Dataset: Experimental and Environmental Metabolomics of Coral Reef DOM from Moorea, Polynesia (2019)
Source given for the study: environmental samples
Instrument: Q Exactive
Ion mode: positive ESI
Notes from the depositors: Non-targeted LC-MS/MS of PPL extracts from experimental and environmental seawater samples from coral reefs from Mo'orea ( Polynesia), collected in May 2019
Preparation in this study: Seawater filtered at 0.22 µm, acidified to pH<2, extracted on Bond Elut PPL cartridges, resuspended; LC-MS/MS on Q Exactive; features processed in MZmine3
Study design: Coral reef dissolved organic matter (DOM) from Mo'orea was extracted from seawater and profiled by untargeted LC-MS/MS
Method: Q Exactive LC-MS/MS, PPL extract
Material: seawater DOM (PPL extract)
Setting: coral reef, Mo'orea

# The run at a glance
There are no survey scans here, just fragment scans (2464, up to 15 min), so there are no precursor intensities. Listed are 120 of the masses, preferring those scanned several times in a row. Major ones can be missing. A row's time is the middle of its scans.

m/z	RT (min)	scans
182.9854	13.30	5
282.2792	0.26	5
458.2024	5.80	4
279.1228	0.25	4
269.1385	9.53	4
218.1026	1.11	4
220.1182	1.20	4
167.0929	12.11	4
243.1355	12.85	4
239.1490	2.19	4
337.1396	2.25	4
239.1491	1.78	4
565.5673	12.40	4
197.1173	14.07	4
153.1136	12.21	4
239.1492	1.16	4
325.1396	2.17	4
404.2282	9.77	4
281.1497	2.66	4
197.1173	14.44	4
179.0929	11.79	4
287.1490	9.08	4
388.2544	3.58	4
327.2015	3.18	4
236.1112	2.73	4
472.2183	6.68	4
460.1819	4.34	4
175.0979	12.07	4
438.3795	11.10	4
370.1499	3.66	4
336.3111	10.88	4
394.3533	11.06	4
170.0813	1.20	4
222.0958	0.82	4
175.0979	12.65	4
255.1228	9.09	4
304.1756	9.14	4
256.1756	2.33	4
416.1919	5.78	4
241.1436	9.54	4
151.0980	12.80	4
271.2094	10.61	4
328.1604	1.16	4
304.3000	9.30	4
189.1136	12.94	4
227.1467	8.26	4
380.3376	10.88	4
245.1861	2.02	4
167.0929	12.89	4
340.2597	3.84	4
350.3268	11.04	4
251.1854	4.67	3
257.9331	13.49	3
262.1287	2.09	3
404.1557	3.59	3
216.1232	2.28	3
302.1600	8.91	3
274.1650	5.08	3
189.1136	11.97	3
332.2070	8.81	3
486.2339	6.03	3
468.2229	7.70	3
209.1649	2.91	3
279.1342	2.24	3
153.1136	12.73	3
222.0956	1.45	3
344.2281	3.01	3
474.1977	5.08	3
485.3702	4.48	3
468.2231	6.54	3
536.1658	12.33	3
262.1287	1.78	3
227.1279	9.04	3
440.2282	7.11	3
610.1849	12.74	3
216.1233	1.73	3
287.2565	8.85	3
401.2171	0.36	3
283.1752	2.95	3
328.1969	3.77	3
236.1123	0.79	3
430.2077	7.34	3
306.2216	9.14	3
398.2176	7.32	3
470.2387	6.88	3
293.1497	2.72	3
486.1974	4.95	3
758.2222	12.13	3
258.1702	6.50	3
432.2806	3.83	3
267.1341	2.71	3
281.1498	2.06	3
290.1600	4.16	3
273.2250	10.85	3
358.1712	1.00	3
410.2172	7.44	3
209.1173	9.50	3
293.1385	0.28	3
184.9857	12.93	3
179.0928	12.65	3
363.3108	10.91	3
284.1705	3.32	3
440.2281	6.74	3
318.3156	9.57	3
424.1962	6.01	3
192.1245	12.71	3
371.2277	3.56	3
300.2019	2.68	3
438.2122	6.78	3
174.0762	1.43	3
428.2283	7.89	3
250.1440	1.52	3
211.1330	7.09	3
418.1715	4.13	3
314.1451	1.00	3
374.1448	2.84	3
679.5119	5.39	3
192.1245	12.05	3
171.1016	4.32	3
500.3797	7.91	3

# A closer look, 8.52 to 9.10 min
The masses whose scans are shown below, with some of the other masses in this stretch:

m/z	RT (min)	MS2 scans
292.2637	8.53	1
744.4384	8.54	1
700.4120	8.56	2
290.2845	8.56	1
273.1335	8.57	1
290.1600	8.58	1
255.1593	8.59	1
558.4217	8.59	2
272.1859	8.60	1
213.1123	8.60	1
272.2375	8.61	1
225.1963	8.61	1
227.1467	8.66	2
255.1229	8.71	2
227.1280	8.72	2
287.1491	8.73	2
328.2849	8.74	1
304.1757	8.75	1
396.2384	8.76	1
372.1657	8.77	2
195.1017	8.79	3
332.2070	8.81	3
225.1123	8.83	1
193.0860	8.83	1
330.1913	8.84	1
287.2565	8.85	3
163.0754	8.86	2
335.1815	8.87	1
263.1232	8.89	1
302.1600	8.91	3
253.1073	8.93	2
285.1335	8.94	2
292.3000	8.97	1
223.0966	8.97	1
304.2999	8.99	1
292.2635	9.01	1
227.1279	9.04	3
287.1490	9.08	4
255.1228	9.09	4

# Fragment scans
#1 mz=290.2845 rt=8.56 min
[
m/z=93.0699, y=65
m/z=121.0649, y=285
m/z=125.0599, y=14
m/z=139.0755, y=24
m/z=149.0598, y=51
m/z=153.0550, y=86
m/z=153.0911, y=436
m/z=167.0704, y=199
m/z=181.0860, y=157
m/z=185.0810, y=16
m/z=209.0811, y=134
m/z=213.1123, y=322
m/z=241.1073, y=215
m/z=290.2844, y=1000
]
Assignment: Low-mass fragments fit 93.0699 C7H9+. No formula scored well. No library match.

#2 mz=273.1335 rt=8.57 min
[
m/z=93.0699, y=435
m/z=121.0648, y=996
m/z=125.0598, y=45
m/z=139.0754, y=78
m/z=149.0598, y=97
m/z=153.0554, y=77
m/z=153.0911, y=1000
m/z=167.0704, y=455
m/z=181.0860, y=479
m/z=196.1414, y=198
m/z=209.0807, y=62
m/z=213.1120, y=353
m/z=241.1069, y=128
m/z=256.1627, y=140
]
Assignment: Likely formula C13H20O6 ([M+H]+, ion C13H21O6+). Confidence 0.91.
Peak formulas, by exact mass: m/z 241.1069 C12H17O5+ (loss of CH4O); m/z 213.1120 C11H17O4+ (loss of C2H4O2); m/z 209.0807 C11H13O4+; m/z 181.0860 C10H13O3+ (loss of C3H8O3); m/z 167.0704 C9H11O3+; m/z 153.0911 C9H13O2+; m/z 153.0554 C8H9O3+; m/z 149.0598 C9H9O2+; m/z 139.0754 C8H11O2+; m/z 125.0598 C7H9O2+; m/z 121.0648 C8H9O+; m/z 93.0699 C7H9+

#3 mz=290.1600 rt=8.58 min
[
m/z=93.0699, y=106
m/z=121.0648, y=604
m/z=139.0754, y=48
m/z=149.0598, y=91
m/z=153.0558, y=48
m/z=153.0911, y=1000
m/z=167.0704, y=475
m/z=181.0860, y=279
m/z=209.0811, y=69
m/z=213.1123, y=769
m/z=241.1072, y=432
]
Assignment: Appears at about the same time as scan 2, and together they fit one molecule, C13H20O6, as [M+H]+ there and [M+NH4]+ here. That would make the ion C13H24NO6+.
Peak formulas, by exact mass: m/z 241.1072 C12H17O5+; m/z 213.1123 C11H17O4+ (loss of C2H7NO2); m/z 209.0811 C11H13O4+; m/z 181.0860 C10H13O3+; m/z 153.0911 C9H13O2+; m/z 149.0598 C9H9O2+; m/z 139.0754 C8H11O2+; m/z 121.0648 C8H9O+; m/z 93.0699 C7H9+

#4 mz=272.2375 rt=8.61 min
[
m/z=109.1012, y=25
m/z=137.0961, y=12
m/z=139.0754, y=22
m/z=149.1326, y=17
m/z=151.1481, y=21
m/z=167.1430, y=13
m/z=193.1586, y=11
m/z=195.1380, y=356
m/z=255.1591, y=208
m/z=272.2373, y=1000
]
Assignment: Low-mass fragments fit 151.1481 C11H19+, 109.1012 C8H13+. No formula scored well. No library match.

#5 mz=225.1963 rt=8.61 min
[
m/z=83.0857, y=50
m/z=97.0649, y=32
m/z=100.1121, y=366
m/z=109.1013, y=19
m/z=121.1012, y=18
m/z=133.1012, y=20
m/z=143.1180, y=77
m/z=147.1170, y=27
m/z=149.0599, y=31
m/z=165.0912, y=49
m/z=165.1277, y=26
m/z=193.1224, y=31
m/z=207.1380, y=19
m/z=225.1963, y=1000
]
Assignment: [M+H]+ of C13H24N2O, probably Dicyclohexylurea, O=C(NC1CCCCC1)NC1CCCCC1. Confidence 0.71. Likely class: Organic carbonic acids and derivatives.
Peak formulas, by exact mass: m/z 225.1963 C13H25N2O+ (precursor); m/z 165.1277 C11H17O+ (loss of C2H8N2); m/z 147.1170 C11H15+; m/z 143.1180 C7H15N2O+ (*NC(=O)NC1CCCCC1); m/z 133.1012 C10H13+; m/z 121.1012 C9H13+; m/z 109.1013 C8H13+; m/z 100.1121 C6H14N+ (*NC1CCCCC1); m/z 97.0649 C6H9O+; m/z 83.0857 C6H11+ (*C1CCCCC1)
Possible structures for C13H24N2O [M+H]+ (probability): 0.71 Dicyclohexylurea, O=C(NC1CCCCC1)NC1CCCCC1; 0.29 not listed

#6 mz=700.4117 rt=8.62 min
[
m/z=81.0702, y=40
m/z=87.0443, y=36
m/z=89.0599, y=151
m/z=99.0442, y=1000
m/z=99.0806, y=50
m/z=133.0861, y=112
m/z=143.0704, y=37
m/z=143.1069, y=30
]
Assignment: Likely formula C32H58O15 ([M+NH4]+, ion C32H62NO15+). Confidence 0.99. Likely class: Carboxylic acids and derivatives.
Peak formulas, by exact mass: m/z 133.0861 C6H13O3+; m/z 99.0806 C6H11O+; m/z 99.0442 C5H7O2+; m/z 89.0599 C4H9O2+

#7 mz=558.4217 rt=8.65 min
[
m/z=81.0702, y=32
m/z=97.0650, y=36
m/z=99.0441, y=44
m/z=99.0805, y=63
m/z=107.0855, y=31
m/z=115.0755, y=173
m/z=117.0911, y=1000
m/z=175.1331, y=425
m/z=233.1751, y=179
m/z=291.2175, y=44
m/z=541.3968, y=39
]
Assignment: [M+NH4]+ of C27H56O10; best candidate, uncertain: PPG (9), CC(O)COC(C)COC(C)COC(C)COC(C)COC(C)COC(C)COC(C)COC(C)CO. Confidence 0.65. Likely class: Organooxygen compounds.
Peak formulas, by exact mass: m/z 291.2175 C15H31O5+; m/z 233.1751 C12H25O4+; m/z 175.1331 C9H19O3+; m/z 117.0911 C6H13O2+; m/z 115.0755 C6H11O2+; m/z 99.0805 C6H11O+; m/z 99.0441 C5H7O2+
Possible structures for C27H56O10 [M+NH4]+ (probability): 0.65 PPG (9), CC(O)COC(C)COC(C)COC(C)COC(C)COC(C)COC(C)COC(C)COC(C)CO; 0.35 not listed

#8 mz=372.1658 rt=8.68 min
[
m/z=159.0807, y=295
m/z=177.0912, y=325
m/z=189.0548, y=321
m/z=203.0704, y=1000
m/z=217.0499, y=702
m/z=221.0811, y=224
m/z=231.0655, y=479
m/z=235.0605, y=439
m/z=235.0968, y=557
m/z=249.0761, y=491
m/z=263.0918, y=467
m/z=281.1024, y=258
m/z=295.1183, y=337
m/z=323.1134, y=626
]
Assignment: Likely formula C17H22O8 ([M+NH4]+, ion C17H26NO8+). Confidence 0.98.
Peak formulas, by exact mass: m/z 323.1134 C16H19O7+; m/z 295.1183 C15H19O6+ (loss of C2H7NO2); m/z 281.1024 C14H17O6+ (loss of C3H9NO2); m/z 263.0918 C14H15O5+; m/z 235.0968 C13H15O4+; m/z 221.0811 C12H13O4+; m/z 203.0704 C12H11O3+; m/z 189.0548 C11H9O3+; m/z 177.0912 C11H13O2+; m/z 159.0807 C11H11O+

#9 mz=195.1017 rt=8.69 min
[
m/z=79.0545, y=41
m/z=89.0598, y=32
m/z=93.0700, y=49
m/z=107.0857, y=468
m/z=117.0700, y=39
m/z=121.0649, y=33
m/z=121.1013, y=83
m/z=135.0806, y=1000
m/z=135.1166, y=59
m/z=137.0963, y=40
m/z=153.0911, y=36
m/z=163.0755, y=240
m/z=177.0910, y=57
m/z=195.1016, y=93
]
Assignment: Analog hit: Vanylglycol | COc1cc(C(O)CO)ccc1O | [M+H-H2O]+ | delta +28.0313 | +C2H4. Ion formula C11H15O3+. Treat the relationship as a lead only.
Peak formulas, by exact mass: m/z 195.1016 C11H15O3+ (precursor); m/z 177.0910 C11H13O2+ (loss of H2O); m/z 163.0755 C10H11O2+ (loss of CH4O); m/z 153.0911 C9H13O2+ (loss of C2H2O); m/z 135.0806 C9H11O+ (loss of C2H4O2); m/z 121.0649 C8H9O+ (loss of C3H6O2); m/z 117.0700 C9H9+ (loss of C2H6O3); m/z 107.0857 C8H11+ (loss of C3H4O3); m/z 93.0700 C7H9+; m/z 79.0545 C6H7+

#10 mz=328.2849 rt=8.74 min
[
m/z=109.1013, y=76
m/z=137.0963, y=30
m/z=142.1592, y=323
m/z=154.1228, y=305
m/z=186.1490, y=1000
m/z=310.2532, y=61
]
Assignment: Ion formula probably C19H38NO3+. Confidence 0.88.
Peak formulas, by exact mass: m/z 186.1490 C10H20NO2+; m/z 154.1228 C9H16NO+; m/z 142.1592 C9H20N+; m/z 109.1013 C8H13+

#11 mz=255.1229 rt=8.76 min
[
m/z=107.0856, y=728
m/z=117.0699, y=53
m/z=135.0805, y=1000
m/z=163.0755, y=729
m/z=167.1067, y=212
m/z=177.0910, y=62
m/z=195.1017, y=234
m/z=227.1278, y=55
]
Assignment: The ion is C13H19O5+. Confidence 1.00.
Peak formulas, by exact mass: m/z 227.1278 C12H19O4+ (loss of CO); m/z 195.1017 C11H15O3+ (loss of C2H4O2); m/z 177.0910 C11H13O2+ (loss of C2H6O3); m/z 167.1067 C10H15O2+ (loss of C3H4O3); m/z 163.0755 C10H11O2+ (loss of C3H8O3); m/z 135.0805 C9H11O+; m/z 117.0699 C9H9+; m/z 107.0856 C8H11+

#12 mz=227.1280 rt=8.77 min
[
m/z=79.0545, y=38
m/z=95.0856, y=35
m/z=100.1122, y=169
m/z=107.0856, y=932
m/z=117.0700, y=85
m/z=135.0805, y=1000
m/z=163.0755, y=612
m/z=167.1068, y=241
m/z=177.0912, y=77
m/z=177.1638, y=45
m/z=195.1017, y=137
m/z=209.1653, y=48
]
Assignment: Likely formula C12H18O4 ([M+H]+, ion C12H19O4+). Confidence 0.90.
Peak formulas, by exact mass: m/z 195.1017 C11H15O3+ (loss of CH4O); m/z 177.0912 C11H13O2+; m/z 167.1068 C10H15O2+ (loss of C2H4O2); m/z 163.0755 C10H11O2+; m/z 135.0805 C9H11O+ (loss of C3H8O3); m/z 117.0700 C9H9+; m/z 107.0856 C8H11+

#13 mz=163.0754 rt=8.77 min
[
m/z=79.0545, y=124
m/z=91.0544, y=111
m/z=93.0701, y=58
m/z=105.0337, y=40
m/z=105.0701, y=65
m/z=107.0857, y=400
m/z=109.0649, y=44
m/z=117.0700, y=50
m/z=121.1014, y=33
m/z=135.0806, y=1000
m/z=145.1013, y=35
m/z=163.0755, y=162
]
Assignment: The ion is C10H11O2+. Confidence 1.00.
Peak formulas, by exact mass: m/z 163.0755 C10H11O2+ (precursor); m/z 135.0806 C9H11O+ (loss of CO); m/z 117.0700 C9H9+ (loss of CH2O2); m/z 109.0649 C7H9O+ (loss of C3H2O); m/z 107.0857 C8H11+ (loss of C2O2); m/z 105.0701 C8H9+ (loss of C2H2O2); m/z 105.0337 C7H5O+ (loss of C3H6O); m/z 93.0701 C7H9+ (loss of C3H2O2); m/z 91.0544 C7H7+ (loss of C3H4O2); m/z 79.0545 C6H7+ (loss of C4H4O2)

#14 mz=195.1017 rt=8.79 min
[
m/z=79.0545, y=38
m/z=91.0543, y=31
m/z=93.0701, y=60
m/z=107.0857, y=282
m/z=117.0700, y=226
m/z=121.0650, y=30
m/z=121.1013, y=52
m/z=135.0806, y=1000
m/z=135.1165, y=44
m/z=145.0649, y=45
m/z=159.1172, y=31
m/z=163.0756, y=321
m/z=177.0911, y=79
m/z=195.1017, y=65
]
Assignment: The ion is C11H15O3+. Confidence 1.00.
Peak formulas, by exact mass: m/z 195.1017 C11H15O3+ (precursor); m/z 177.0911 C11H13O2+ (loss of H2O); m/z 163.0756 C10H11O2+ (loss of CH4O); m/z 145.0649 C10H9O+; m/z 135.0806 C9H11O+ (loss of C2H4O2); m/z 121.1013 C9H13+ (loss of C2H2O3); m/z 117.0700 C9H9+ (loss of C2H6O3); m/z 107.0857 C8H11+ (loss of C3H4O3); m/z 93.0701 C7H9+

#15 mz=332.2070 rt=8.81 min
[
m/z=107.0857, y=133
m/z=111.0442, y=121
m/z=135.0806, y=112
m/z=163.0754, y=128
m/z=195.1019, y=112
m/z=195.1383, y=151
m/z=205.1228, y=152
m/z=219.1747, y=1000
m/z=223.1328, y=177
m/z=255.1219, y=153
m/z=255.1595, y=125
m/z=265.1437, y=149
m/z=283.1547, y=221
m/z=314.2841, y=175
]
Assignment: Likely formula C16H26O6 ([M+NH4]+, ion C16H30NO6+). Confidence 0.97.
Peak formulas, by exact mass: m/z 283.1547 C15H23O5+; m/z 265.1437 C15H21O4+; m/z 255.1595 C14H23O4+ (loss of C2H7NO2); m/z 223.1328 C13H19O3+; m/z 219.1747 C15H23O+; m/z 205.1228 C13H17O2+; m/z 195.1383 C12H19O2+; m/z 163.0754 C10H11O2+; m/z 135.0806 C9H11O+; m/z 111.0442 C6H7O2+; m/z 107.0857 C8H11+

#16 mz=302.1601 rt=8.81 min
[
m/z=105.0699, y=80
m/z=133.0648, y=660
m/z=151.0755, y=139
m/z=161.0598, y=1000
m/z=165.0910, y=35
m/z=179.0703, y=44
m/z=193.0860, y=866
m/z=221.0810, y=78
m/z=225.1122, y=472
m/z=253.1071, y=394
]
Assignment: Likely formula C14H20O6 ([M+NH4]+, ion C14H24NO6+). Confidence 0.99.
Peak formulas, by exact mass: m/z 253.1071 C13H17O5+; m/z 225.1122 C12H17O4+ (loss of C2H7NO2); m/z 221.0810 C12H13O4+; m/z 193.0860 C11H13O3+; m/z 161.0598 C10H9O2+; m/z 151.0755 C9H11O2+; m/z 133.0648 C9H9O+; m/z 105.0699 C8H9+
Possible structures for C14H20O6 [M+NH4]+ (probability): 0.13 trimethyl (2S,3S)-bicyclo[2.2.2]octane-1,2,3-tricarboxylate, COC(=O)C1C2CCC(C(=O)OC)(CC2)C1C(=O)OC; 0.87 not listed

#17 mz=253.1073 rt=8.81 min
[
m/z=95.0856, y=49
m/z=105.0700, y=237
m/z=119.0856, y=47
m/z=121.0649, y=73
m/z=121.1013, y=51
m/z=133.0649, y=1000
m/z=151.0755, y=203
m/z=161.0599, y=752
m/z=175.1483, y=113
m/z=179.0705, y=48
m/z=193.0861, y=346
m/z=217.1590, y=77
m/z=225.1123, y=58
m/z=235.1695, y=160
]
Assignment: The ion is C13H17O5+. Confidence 1.00.
Peak formulas, by exact mass: m/z 225.1123 C12H17O4+ (loss of CO); m/z 193.0861 C11H13O3+ (loss of C2H4O2); m/z 179.0705 C10H11O3+ (loss of C3H6O2); m/z 161.0599 C10H9O2+ (loss of C3H8O3); m/z 151.0755 C9H11O2+; m/z 133.0649 C9H9O+; m/z 121.1013 C9H13+; m/z 121.0649 C8H9O+; m/z 119.0856 C9H11+; m/z 105.0700 C8H9+; m/z 95.0856 C7H11+

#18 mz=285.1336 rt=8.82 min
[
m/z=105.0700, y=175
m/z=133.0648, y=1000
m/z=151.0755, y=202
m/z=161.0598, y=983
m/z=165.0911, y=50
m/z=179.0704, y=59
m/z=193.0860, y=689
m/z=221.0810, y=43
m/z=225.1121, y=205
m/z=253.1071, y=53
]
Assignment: Appears at about the same time as scan 16, and the two masses fit one molecule, C14H20O6, as [M+NH4]+ there and [M+H]+ here. The ion is then C14H21O6+.
Peak formulas, by exact mass: m/z 253.1071 C13H17O5+ (loss of CH4O); m/z 225.1121 C12H17O4+ (loss of C2H4O2); m/z 221.0810 C12H13O4+; m/z 193.0860 C11H13O3+ (loss of C3H8O3); m/z 179.0704 C10H11O3+; m/z 165.0911 C10H13O2+; m/z 151.0755 C9H11O2+; m/z 133.0648 C9H9O+; m/z 105.0700 C8H9+

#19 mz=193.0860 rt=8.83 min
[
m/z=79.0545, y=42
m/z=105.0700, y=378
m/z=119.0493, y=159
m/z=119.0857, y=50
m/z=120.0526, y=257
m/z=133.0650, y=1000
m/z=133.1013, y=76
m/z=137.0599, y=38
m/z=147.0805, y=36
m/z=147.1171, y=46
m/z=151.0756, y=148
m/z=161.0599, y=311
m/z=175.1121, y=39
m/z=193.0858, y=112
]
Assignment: The ion is C11H13O3+. Confidence 1.00.
Peak formulas, by exact mass: m/z 193.0858 C11H13O3+ (precursor); m/z 161.0599 C10H9O2+ (loss of CH4O); m/z 151.0756 C9H11O2+ (loss of C2H2O); m/z 133.0650 C9H9O+ (loss of C2H4O2); m/z 119.0857 C9H11+ (loss of C2H2O3); m/z 119.0493 C8H7O+ (loss of C3H6O2); m/z 105.0700 C8H9+ (loss of C3H4O3); m/z 79.0545 C6H7+

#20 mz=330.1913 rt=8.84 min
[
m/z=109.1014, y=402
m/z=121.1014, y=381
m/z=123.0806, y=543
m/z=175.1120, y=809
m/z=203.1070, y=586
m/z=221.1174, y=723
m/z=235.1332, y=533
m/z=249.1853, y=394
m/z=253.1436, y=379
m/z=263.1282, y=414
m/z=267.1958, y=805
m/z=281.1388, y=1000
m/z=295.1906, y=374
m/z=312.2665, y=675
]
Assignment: The ion is C16H28NO6+. Confidence 1.00.
Peak formulas, by exact mass: m/z 281.1388 C15H21O5+; m/z 263.1282 C15H19O4+; m/z 253.1436 C14H21O4+ (loss of C2H7NO2); m/z 235.1332 C14H19O3+; m/z 221.1174 C13H17O3+; m/z 203.1070 C13H15O2+; m/z 175.1120 C12H15O+; m/z 123.0806 C8H11O+; m/z 121.1014 C9H13+; m/z 109.1014 C8H13+

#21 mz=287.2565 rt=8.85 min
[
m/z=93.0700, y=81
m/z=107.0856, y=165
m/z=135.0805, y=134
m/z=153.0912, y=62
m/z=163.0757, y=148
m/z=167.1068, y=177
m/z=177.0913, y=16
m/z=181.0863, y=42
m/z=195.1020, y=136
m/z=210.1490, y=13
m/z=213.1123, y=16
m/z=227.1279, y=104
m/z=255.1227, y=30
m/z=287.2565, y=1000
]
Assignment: Ion formula probably C20H32N+. The selected precursor is its M+1 isotope peak.

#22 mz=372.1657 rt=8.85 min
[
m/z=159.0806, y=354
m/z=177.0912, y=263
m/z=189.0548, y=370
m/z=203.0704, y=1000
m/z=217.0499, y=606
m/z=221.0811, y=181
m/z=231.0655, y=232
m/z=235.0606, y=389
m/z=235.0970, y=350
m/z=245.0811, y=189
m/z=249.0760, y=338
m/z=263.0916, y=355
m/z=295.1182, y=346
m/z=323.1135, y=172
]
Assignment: Likely formula C17H22O8 ([M+NH4]+, ion C17H26NO8+). Confidence 0.98.
Peak formulas, by exact mass: m/z 323.1135 C16H19O7+; m/z 295.1182 C15H19O6+ (loss of C2H7NO2); m/z 263.0916 C14H15O5+; m/z 245.0811 C14H13O4+; m/z 235.0970 C13H15O4+; m/z 221.0811 C12H13O4+; m/z 203.0704 C12H11O3+; m/z 189.0548 C11H9O3+; m/z 177.0912 C11H13O2+; m/z 159.0806 C11H11O+

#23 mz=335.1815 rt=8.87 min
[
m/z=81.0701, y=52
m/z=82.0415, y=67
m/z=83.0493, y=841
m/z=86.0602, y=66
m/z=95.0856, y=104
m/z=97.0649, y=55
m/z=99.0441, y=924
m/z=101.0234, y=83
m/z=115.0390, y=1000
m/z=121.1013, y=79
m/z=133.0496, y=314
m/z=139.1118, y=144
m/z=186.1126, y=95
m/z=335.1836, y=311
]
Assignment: Level 4: C14H26N2O7 | [M+H]+.
Peak formulas, by exact mass: m/z 335.1836 C14H27N2O7+ (precursor); m/z 186.1126 C9H16NO3+; m/z 139.1118 C9H15O+; m/z 133.0496 C5H9O4+; m/z 121.1013 C9H13+; m/z 115.0390 C5H7O3+; m/z 101.0234 C4H5O3+; m/z 99.0441 C5H7O2+; m/z 97.0649 C6H9O+; m/z 95.0856 C7H11+; m/z 86.0602 C4H8NO+; m/z 83.0493 C5H7O+; m/z 81.0701 C6H9+

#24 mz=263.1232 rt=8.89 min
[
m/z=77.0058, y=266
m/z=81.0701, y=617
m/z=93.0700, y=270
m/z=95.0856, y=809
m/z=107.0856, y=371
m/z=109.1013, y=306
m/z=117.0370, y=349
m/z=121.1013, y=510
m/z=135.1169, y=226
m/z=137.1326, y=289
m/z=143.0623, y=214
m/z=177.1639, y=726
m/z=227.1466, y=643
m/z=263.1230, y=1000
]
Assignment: Ion formula probably C13H24ClOS+. Confidence 0.53.
Peak formulas, by exact mass: m/z 263.1230 C13H24ClOS+ (precursor); m/z 227.1466 C13H23OS+ (loss of HCl); m/z 177.1639 C13H21+; m/z 143.0623 C8H12Cl+; m/z 137.1326 C10H17+; m/z 135.1169 C10H15+; m/z 121.1013 C9H13+; m/z 117.0370 C5H9OS+; m/z 109.1013 C8H13+; m/z 107.0856 C8H11+; m/z 95.0856 C7H11+; m/z 93.0700 C7H9+; m/z 81.0701 C6H9+; m/z 77.0058 C2H5OS+

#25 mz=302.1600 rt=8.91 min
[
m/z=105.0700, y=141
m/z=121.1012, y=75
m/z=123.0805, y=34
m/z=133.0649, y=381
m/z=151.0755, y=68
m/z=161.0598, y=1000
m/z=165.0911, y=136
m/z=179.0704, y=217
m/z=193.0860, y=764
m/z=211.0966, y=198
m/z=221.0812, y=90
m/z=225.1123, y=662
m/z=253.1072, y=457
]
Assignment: Likely formula C14H20O6 ([M+NH4]+, ion C14H24NO6+). Confidence 0.99.
Peak formulas, by exact mass: m/z 253.1072 C13H17O5+; m/z 225.1123 C12H17O4+ (loss of C2H7NO2); m/z 221.0812 C12H13O4+; m/z 211.0966 C11H15O4+ (loss of C3H9NO2); m/z 193.0860 C11H13O3+; m/z 165.0911 C10H13O2+; m/z 161.0598 C10H9O2+; m/z 151.0755 C9H11O2+; m/z 133.0649 C9H9O+; m/z 121.1012 C9H13+; m/z 105.0700 C8H9+
Possible structures for C14H20O6 [M+NH4]+ (probability): 0.13 trimethyl (2S,3S)-bicyclo[2.2.2]octane-1,2,3-tricarboxylate, COC(=O)C1C2CCC(C(=O)OC)(CC2)C1C(=O)OC; 0.87 not listed

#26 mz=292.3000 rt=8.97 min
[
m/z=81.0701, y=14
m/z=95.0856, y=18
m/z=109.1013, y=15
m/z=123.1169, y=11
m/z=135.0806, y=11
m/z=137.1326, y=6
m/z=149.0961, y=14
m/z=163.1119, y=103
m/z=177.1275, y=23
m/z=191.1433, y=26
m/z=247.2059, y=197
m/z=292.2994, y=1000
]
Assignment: Low-mass fragments fit 123.1169 C9H15+, 109.1013 C8H13+, 95.0856 C7H11+, 81.0701 C6H9+. No formula scored well. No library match.

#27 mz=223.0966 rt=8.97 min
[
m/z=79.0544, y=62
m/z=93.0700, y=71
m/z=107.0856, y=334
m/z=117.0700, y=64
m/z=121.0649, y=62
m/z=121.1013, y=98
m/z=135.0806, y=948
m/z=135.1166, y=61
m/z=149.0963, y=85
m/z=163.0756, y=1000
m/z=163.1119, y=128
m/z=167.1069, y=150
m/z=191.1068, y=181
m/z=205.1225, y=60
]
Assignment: The ion is C12H15O4+. Confidence 1.00.
Peak formulas, by exact mass: m/z 167.1069 C10H15O2+ (loss of C2O2); m/z 163.0756 C10H11O2+ (loss of C2H4O2); m/z 149.0963 C10H13O+ (loss of C2H2O3); m/z 135.1166 C10H15+ (loss of C2O4); m/z 135.0806 C9H11O+ (loss of C3H4O3); m/z 121.1013 C9H13+; m/z 121.0649 C8H9O+; m/z 117.0700 C9H9+; m/z 107.0856 C8H11+; m/z 93.0700 C7H9+; m/z 79.0544 C6H7+

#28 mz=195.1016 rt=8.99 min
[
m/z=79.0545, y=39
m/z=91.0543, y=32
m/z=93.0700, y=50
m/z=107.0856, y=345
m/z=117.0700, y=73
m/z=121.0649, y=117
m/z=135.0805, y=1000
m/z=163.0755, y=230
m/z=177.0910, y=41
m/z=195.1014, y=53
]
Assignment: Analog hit: Vanylglycol | COc1cc(C(O)CO)ccc1O | [M+H-H2O]+ | delta +28.0313 | +C2H4. That gives C11H15O3+. The formula is firmer than the structure.
Peak formulas, by exact mass: m/z 195.1014 C11H15O3+ (precursor); m/z 177.0910 C11H13O2+ (loss of H2O); m/z 163.0755 C10H11O2+ (loss of CH4O); m/z 135.0805 C9H11O+ (loss of C2H4O2); m/z 121.0649 C8H9O+ (loss of C3H6O2); m/z 117.0700 C9H9+ (loss of C2H6O3); m/z 107.0856 C8H11+ (loss of C3H4O3); m/z 93.0700 C7H9+; m/z 91.0543 C7H7+; m/z 79.0545 C6H7+

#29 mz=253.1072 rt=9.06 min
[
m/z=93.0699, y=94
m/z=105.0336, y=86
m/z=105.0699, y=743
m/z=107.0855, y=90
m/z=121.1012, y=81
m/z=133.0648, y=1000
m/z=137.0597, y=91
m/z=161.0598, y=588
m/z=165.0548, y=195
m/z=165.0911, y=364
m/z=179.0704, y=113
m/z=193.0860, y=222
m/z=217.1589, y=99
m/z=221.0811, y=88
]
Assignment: The ion is C13H17O5+. Confidence 1.00.
Peak formulas, by exact mass: m/z 221.0811 C12H13O4+ (loss of CH4O); m/z 193.0860 C11H13O3+ (loss of C2H4O2); m/z 179.0704 C10H11O3+ (loss of C3H6O2); m/z 165.0911 C10H13O2+ (loss of C3H4O3); m/z 165.0548 C9H9O3+ (loss of C4H8O2); m/z 161.0598 C10H9O2+ (loss of C3H8O3); m/z 137.0597 C8H9O2+; m/z 133.0648 C9H9O+; m/z 121.1012 C9H13+; m/z 107.0855 C8H11+; m/z 105.0699 C8H9+; m/z 105.0336 C7H5O+; m/z 93.0699 C7H9+

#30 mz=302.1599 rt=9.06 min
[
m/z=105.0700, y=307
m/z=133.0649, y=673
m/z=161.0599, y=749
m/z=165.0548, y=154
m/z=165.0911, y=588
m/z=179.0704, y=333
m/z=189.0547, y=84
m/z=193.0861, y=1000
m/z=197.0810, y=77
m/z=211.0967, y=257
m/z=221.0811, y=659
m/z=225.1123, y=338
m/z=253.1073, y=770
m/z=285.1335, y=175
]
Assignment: Likely formula C14H20O6 ([M+NH4]+, ion C14H24NO6+). Confidence 0.98.
Peak formulas, by exact mass: m/z 285.1335 C14H21O6+ (loss of NH3); m/z 253.1073 C13H17O5+; m/z 225.1123 C12H17O4+ (loss of C2H7NO2); m/z 221.0811 C12H13O4+; m/z 211.0967 C11H15O4+ (loss of C3H9NO2); m/z 197.0810 C10H13O4+; m/z 193.0861 C11H13O3+; m/z 189.0547 C11H9O3+; m/z 165.0911 C10H13O2+; m/z 165.0548 C9H9O3+; m/z 161.0599 C10H9O2+; m/z 133.0649 C9H9O+; m/z 105.0700 C8H9+
Possible structures for C14H20O6 [M+NH4]+ (probability): 0.13 trimethyl (2S,3S)-bicyclo[2.2.2]octane-1,2,3-tricarboxylate, COC(=O)C1C2CCC(C(=O)OC)(CC2)C1C(=O)OC; 0.87 not listed

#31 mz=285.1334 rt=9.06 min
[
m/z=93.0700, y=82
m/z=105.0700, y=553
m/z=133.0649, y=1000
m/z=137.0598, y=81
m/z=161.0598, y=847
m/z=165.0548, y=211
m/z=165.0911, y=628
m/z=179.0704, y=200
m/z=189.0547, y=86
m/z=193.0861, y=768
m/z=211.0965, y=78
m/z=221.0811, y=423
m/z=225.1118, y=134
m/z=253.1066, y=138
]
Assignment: This mass peaks at the same time as that of scan 16, and together they fit one molecule, C14H20O6, as [M+NH4]+ there and [M+H]+ here. The ion is then C14H21O6+.
Peak formulas, by exact mass: m/z 253.1066 C13H17O5+ (loss of CH4O); m/z 225.1118 C12H17O4+ (loss of C2H4O2); m/z 221.0811 C12H13O4+; m/z 211.0965 C11H15O4+ (loss of C3H6O2); m/z 193.0861 C11H13O3+ (loss of C3H8O3); m/z 189.0547 C11H9O3+; m/z 179.0704 C10H11O3+; m/z 165.0911 C10H13O2+; m/z 165.0548 C9H9O3+; m/z 137.0598 C8H9O2+; m/z 133.0649 C9H9O+; m/z 105.0700 C8H9+; m/z 93.0700 C7H9+

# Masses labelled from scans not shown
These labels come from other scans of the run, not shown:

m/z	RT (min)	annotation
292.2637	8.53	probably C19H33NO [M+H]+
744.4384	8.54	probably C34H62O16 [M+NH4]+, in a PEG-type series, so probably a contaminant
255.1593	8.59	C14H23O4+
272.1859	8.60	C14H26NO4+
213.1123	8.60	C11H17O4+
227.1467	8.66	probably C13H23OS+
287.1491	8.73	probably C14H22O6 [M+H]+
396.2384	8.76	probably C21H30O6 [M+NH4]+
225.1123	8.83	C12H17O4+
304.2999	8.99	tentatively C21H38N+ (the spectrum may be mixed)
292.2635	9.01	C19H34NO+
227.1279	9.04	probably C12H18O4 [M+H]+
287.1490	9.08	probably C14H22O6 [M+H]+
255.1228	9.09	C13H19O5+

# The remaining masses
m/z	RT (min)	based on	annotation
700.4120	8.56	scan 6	probably C32H58O15 [M+NH4]+, in a PEG-type series, so probably a contaminant
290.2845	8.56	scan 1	no label
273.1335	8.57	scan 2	probably C13H20O6 [M+H]+
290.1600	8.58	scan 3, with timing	probably [M+NH4]+ of the molecule that gives 273.1335 (C13H20O6)
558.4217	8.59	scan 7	tentatively PPG (9), C27H56O10 [M+NH4]+, usually a lab contaminant
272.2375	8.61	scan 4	no label
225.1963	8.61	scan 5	likely Dicyclohexylurea, C13H24N2O [M+H]+, usually a lab contaminant
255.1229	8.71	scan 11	C13H19O5+
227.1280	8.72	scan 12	probably C12H18O4 [M+H]+
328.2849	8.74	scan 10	tentatively C19H38NO3+
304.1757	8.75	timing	probably [M+NH4]+ of the molecule that gives 287.1491 (C14H22O6)
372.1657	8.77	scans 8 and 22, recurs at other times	probably C17H22O8 [M+NH4]+ (perhaps background, or a peak's tail)
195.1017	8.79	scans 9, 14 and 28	C11H15O3+
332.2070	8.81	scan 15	probably C16H26O6 [M+NH4]+
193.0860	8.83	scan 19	C11H13O3+
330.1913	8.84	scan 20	C16H28NO6+
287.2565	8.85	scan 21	perhaps an isotope peak of C20H32N+
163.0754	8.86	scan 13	C10H11O2+
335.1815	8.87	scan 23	probably C14H26N2O7 [M+H]+
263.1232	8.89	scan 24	tentatively C13H24ClOS+
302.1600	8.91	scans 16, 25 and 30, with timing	probably [M+NH4]+ of the molecule that gives 285.1335 (C14H20O6)
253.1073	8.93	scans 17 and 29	C13H17O5+
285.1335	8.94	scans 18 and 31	probably C14H20O6 [M+H]+
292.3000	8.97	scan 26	no label
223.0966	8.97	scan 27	C12H15O4+

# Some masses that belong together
- At 8.57 min, 2 masses probably come from one molecule, C13H20O6: 273.1335 [M+H]+ and 290.1600 [M+NH4]+.
- At 8.73 min, 2 masses probably come from one molecule, C14H22O6: 287.1491 [M+H]+ and 304.1757 [M+NH4]+.
- At 8.94 min, 2 masses probably come from one molecule, C14H20O6: 285.1335 [M+H]+ and 302.1600 [M+NH4]+.